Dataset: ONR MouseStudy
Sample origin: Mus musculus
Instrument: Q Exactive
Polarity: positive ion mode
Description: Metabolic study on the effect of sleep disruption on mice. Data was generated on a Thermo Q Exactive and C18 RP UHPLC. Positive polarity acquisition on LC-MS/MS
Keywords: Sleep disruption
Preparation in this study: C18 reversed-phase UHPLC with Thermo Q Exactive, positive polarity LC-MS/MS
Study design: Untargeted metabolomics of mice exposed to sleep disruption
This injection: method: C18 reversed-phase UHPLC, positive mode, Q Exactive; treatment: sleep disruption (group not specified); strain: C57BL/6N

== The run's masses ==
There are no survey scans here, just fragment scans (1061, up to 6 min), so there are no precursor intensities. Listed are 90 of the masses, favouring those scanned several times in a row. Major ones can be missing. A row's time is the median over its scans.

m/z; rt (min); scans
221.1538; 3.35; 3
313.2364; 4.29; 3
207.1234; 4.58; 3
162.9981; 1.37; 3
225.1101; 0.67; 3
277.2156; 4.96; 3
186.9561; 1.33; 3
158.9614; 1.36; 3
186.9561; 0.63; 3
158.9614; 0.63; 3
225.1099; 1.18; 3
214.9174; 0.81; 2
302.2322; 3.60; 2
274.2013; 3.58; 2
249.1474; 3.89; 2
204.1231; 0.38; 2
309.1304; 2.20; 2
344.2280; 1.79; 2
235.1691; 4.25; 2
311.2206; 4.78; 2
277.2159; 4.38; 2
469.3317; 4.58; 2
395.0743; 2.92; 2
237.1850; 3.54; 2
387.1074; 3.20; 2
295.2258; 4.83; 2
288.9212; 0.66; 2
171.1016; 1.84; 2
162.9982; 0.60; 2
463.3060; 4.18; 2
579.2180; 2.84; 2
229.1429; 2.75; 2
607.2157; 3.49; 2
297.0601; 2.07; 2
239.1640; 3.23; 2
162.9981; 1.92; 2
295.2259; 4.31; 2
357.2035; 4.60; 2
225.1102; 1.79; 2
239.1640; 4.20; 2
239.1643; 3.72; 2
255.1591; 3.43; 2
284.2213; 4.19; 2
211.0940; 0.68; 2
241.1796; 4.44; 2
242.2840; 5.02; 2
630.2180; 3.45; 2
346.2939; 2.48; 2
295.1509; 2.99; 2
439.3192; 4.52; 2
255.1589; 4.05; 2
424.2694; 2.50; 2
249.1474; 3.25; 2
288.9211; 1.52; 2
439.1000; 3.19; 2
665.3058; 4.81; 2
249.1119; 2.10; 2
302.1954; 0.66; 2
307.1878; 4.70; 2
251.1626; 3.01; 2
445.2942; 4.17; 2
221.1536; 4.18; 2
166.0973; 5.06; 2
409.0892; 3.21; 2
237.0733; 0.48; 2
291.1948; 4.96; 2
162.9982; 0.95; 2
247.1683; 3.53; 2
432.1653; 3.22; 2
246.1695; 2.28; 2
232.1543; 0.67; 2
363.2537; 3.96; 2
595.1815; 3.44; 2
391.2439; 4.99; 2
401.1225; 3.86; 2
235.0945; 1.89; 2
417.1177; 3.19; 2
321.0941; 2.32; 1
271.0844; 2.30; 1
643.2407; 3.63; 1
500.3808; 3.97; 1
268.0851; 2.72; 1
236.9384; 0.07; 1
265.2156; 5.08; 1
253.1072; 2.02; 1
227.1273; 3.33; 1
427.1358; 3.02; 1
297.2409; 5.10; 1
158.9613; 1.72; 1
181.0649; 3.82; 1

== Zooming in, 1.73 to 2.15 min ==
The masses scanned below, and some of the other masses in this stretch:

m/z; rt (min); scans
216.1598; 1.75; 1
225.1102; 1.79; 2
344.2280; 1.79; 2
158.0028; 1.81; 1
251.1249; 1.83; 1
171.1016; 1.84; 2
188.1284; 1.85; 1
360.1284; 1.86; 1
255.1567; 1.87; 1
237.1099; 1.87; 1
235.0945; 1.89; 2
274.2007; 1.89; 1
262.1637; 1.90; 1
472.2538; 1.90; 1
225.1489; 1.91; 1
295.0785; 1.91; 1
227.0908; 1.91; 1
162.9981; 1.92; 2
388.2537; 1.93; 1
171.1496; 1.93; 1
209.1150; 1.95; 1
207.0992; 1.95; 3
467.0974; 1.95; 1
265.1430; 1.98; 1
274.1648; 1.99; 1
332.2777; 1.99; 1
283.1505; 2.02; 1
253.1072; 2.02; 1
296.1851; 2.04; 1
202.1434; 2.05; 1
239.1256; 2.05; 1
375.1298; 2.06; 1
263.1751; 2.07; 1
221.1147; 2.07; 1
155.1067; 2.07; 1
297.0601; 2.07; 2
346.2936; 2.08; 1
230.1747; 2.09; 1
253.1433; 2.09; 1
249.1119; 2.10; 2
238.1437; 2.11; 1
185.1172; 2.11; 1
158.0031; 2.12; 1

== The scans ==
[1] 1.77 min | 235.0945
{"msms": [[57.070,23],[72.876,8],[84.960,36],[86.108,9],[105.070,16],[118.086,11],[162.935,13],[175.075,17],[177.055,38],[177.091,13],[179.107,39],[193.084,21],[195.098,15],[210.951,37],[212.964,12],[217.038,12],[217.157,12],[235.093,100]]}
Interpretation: Best ion formula, uncertain: C11H16NaO4+. This scan alone may not settle the call.

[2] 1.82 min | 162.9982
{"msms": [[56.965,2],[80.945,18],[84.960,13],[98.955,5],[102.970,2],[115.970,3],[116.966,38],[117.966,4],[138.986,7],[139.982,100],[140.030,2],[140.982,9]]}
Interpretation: Reads as inorganic or metal-containing ion. Confidence 0.80.

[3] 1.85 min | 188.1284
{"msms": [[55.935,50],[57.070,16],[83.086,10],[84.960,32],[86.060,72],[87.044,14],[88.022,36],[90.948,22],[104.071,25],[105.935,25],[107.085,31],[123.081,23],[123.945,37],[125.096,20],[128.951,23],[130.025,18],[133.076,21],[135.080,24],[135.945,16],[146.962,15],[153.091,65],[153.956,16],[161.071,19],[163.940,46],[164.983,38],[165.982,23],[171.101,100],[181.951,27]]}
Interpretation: C9H18NO3+; most likely C9H17NO3 as [M+H]+. No structure assigned. Some main peaks are unassigned, so the spectrum may be mixed.

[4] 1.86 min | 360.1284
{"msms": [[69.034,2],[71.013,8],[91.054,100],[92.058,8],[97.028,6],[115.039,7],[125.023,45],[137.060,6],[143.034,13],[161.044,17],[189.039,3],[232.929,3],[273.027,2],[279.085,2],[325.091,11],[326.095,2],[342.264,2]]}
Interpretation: Tentative formulas, best first: C15H22NO9+, score 0.66. The first would be C15H18O9 as [M+NH4]+. Mass differences fit H2O + NH3 to 325.091. Fragments with one fitting formula: 115.039 C5H7O3+, 91.054 C7H7+, 71.013 C3H3O2+. Commonly read as 91.054 (benzyl or tropylium), though other structures fit.

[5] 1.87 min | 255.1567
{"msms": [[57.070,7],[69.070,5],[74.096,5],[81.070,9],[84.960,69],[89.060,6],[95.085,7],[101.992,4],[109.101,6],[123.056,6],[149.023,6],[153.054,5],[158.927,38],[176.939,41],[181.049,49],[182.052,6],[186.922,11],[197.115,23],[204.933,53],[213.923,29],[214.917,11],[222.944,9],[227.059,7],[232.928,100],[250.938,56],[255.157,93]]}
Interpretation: Reads as inorganic or metal-containing ion. Confidence 0.80.

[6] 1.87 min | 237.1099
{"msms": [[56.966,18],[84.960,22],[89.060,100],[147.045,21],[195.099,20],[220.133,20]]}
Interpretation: Best ion formula, uncertain: C11H18NaO4+. This ion alone may not settle the call. Confidence 0.65.

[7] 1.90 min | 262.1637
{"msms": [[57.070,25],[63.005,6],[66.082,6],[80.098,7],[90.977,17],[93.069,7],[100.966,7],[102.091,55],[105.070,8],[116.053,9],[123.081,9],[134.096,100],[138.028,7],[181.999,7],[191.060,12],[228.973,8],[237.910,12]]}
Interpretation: Best ion formula, uncertain: C12H24NO5+. This scan alone may not settle the call. Confidence 0.65.

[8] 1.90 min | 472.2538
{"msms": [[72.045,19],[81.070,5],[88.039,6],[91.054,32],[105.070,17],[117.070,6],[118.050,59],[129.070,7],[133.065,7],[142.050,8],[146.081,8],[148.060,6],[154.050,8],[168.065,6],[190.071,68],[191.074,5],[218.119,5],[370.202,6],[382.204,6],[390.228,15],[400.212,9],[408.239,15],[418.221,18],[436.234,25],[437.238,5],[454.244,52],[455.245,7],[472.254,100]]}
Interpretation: Best ion formula, uncertain: C23H38NO9+. Confidence 0.61.
Structure candidates for C23H37NO9 [M+H]+, most likely first: COCC12CNC3C4C(OC)C1C3(C(OC)CC2O)C1CC2(O)C(O)C1C4(O)C(O)C2OC, p=0.21; COCC12CN(C)C3C4C(OC)C1C3(C(OC)CC2O)C1CC2(O)C(O)C(O)C4(O)C1C2O, p=0.11; not listed, p=0.68

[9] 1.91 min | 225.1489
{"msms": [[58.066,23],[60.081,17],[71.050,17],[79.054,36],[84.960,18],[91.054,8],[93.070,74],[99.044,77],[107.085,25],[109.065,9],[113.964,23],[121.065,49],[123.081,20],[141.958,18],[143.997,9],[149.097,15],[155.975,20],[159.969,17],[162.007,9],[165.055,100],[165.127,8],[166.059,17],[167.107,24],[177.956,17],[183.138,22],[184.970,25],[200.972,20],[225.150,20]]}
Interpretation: Best ion formula, uncertain: C13H21O3+. Confidence 0.86.

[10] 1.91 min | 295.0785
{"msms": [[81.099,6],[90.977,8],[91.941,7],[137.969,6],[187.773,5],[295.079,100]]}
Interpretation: The ion is C12H16NaO7+. This scan alone may not settle the call.

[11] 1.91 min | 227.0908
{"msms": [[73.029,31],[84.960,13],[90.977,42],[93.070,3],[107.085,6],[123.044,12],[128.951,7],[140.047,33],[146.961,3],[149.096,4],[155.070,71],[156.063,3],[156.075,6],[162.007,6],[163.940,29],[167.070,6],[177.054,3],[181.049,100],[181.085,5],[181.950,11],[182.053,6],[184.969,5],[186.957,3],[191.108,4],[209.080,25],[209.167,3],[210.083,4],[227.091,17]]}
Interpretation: C11H15O5+; most likely C11H14O5 as [M+H]+. No structure assigned. Confidence 0.98. Class: Organooxygen compounds.
Structure candidates for C11H14O5 [M+H]+, most likely first: COc1cc(C(=O)CCO)cc(OC)c1O, p=0.48; not listed, p=0.52

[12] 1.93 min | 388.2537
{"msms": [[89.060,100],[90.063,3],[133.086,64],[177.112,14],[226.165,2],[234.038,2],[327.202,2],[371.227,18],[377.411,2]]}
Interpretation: Fragments: 371.227 C16H35O9+, 177.112 C8H17O4+, 133.086 C6H13O3+, 89.060 C4H9O2+. Best structure, with high confidence: Octaethylene glycol, OCCOCCOCCOCCOCCOCCOCCOCCO (C16H34O9, [M+NH4]+). Confidence 0.90. Class: Organooxygen compounds.
Structure candidates for C16H34O9 [M+NH4]+, most likely first: Octaethylene glycol, OCCOCCOCCOCCOCCOCCOCCOCCO, p=0.90; not listed, p=0.10

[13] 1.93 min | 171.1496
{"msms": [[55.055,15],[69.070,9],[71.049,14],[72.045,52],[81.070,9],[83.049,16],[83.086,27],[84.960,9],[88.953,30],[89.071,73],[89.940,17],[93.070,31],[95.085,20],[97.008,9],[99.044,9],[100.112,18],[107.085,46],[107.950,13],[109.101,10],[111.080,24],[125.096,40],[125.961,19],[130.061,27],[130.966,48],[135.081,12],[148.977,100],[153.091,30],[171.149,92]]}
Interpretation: C9H19N2O+; most likely C9H18N2O as [M+H]+. No structure assigned. Confidence 0.83.
Structure candidates for C9H18N2O [M+H]+, most likely first: 3-Cyclohexyl-1,1-dimethylurea, CN(C)C(=O)NC1CCCCC1, p=0.12; 1-Cyclohexyl-3-ethylurea, CCNC(=O)NC1CCCCC1, p=0.03; not listed, p=0.85

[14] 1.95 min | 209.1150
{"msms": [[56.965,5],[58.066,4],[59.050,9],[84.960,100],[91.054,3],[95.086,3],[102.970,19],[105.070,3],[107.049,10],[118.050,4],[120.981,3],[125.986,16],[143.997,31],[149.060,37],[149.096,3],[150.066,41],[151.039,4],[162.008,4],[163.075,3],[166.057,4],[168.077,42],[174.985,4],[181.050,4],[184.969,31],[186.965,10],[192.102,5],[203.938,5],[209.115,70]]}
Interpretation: Best ion formula, uncertain: C10H18NaO3+. This spectrum alone may not be enough to confirm it.

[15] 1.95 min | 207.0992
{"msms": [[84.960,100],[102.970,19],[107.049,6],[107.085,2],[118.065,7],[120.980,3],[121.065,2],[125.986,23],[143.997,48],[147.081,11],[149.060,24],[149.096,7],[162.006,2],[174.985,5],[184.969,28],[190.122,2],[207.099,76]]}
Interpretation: Best ion formula, uncertain: C10H16NaO3+. This ion alone may not settle the call. Some main peaks are unassigned, so the spectrum may be mixed.

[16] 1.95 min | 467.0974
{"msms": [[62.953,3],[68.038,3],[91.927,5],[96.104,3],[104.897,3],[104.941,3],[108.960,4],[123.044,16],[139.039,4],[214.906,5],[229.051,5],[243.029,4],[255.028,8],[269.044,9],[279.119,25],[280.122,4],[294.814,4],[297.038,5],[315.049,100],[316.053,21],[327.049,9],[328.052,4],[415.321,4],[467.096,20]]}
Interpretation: Best ion formula, uncertain: C24H19O10+. Confidence 0.61.

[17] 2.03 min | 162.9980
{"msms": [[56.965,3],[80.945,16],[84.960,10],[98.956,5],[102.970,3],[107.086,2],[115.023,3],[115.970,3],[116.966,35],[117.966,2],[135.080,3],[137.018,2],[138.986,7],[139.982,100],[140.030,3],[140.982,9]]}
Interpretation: Reads as inorganic or metal-containing ion. Confidence 0.80.

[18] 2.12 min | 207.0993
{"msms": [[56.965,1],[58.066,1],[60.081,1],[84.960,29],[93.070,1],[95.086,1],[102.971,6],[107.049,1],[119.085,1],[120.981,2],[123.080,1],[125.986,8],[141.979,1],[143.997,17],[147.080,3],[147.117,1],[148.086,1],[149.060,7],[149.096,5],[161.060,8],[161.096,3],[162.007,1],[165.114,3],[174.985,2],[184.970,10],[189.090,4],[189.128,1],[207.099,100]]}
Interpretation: The ion is C10H16NaO3+. This ion alone may not settle the call.

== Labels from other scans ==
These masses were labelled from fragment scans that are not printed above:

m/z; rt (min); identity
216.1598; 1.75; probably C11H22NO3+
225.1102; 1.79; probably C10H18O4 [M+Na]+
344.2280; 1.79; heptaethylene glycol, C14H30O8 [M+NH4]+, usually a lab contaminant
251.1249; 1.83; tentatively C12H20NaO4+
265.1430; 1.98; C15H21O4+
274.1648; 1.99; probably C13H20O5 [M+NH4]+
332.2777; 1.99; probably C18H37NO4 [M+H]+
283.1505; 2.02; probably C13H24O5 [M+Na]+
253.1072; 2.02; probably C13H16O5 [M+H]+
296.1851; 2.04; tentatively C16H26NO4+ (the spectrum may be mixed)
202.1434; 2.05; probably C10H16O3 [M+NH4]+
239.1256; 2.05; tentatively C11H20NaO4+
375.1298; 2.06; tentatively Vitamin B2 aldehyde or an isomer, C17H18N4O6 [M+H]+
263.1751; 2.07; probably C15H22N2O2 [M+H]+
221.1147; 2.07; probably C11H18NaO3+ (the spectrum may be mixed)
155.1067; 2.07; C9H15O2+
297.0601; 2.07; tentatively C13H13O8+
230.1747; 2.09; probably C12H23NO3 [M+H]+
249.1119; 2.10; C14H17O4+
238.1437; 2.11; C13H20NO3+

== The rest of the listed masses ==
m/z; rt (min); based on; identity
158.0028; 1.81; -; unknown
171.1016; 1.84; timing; probably [M+H-NH3]+ of the molecule that gives 188.1284 (C9H17NO3)
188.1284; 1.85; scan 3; probably C9H17NO3 [M+H]+ (the spectrum may be mixed)
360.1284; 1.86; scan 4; unknown
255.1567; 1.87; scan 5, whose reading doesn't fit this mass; unknown
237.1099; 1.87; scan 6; tentatively C11H18NaO4+
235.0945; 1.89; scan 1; tentatively C11H16NaO4+
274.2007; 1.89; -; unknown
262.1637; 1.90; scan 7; tentatively C12H24NO5+
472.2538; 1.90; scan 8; tentatively C23H38NO9+
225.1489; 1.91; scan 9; tentatively C13H21O3+
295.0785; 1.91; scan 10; probably C12H16NaO7+
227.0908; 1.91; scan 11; probably C11H14O5 [M+H]+
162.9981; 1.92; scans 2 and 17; probably an inorganic or metal-containing ion
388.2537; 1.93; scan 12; Octaethylene glycol, C16H34O9 [M+NH4]+, usually a lab contaminant
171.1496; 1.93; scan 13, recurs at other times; probably C9H18N2O [M+H]+ (perhaps background, or a peak's tail)
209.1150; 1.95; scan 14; tentatively C10H18NaO3+
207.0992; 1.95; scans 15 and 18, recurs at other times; tentatively C10H16NaO3+ (the spectrum may be mixed) (perhaps background, or a peak's tail)
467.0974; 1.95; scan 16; tentatively C24H19O10+
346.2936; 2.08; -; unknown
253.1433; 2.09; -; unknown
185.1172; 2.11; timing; probably [M+H]+ of the molecule that gives 202.1434 (C10H16O3)
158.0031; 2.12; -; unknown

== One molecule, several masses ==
- At 1.85 min, 2 masses probably come from one molecule, C9H17NO3: 188.1284 [M+H]+ and 171.1016 [M+H-NH3]+.
- At 2.05 min, 2 masses probably come from one molecule, C10H16O3: 202.1434 [M+NH4]+ and 185.1172 [M+H]+.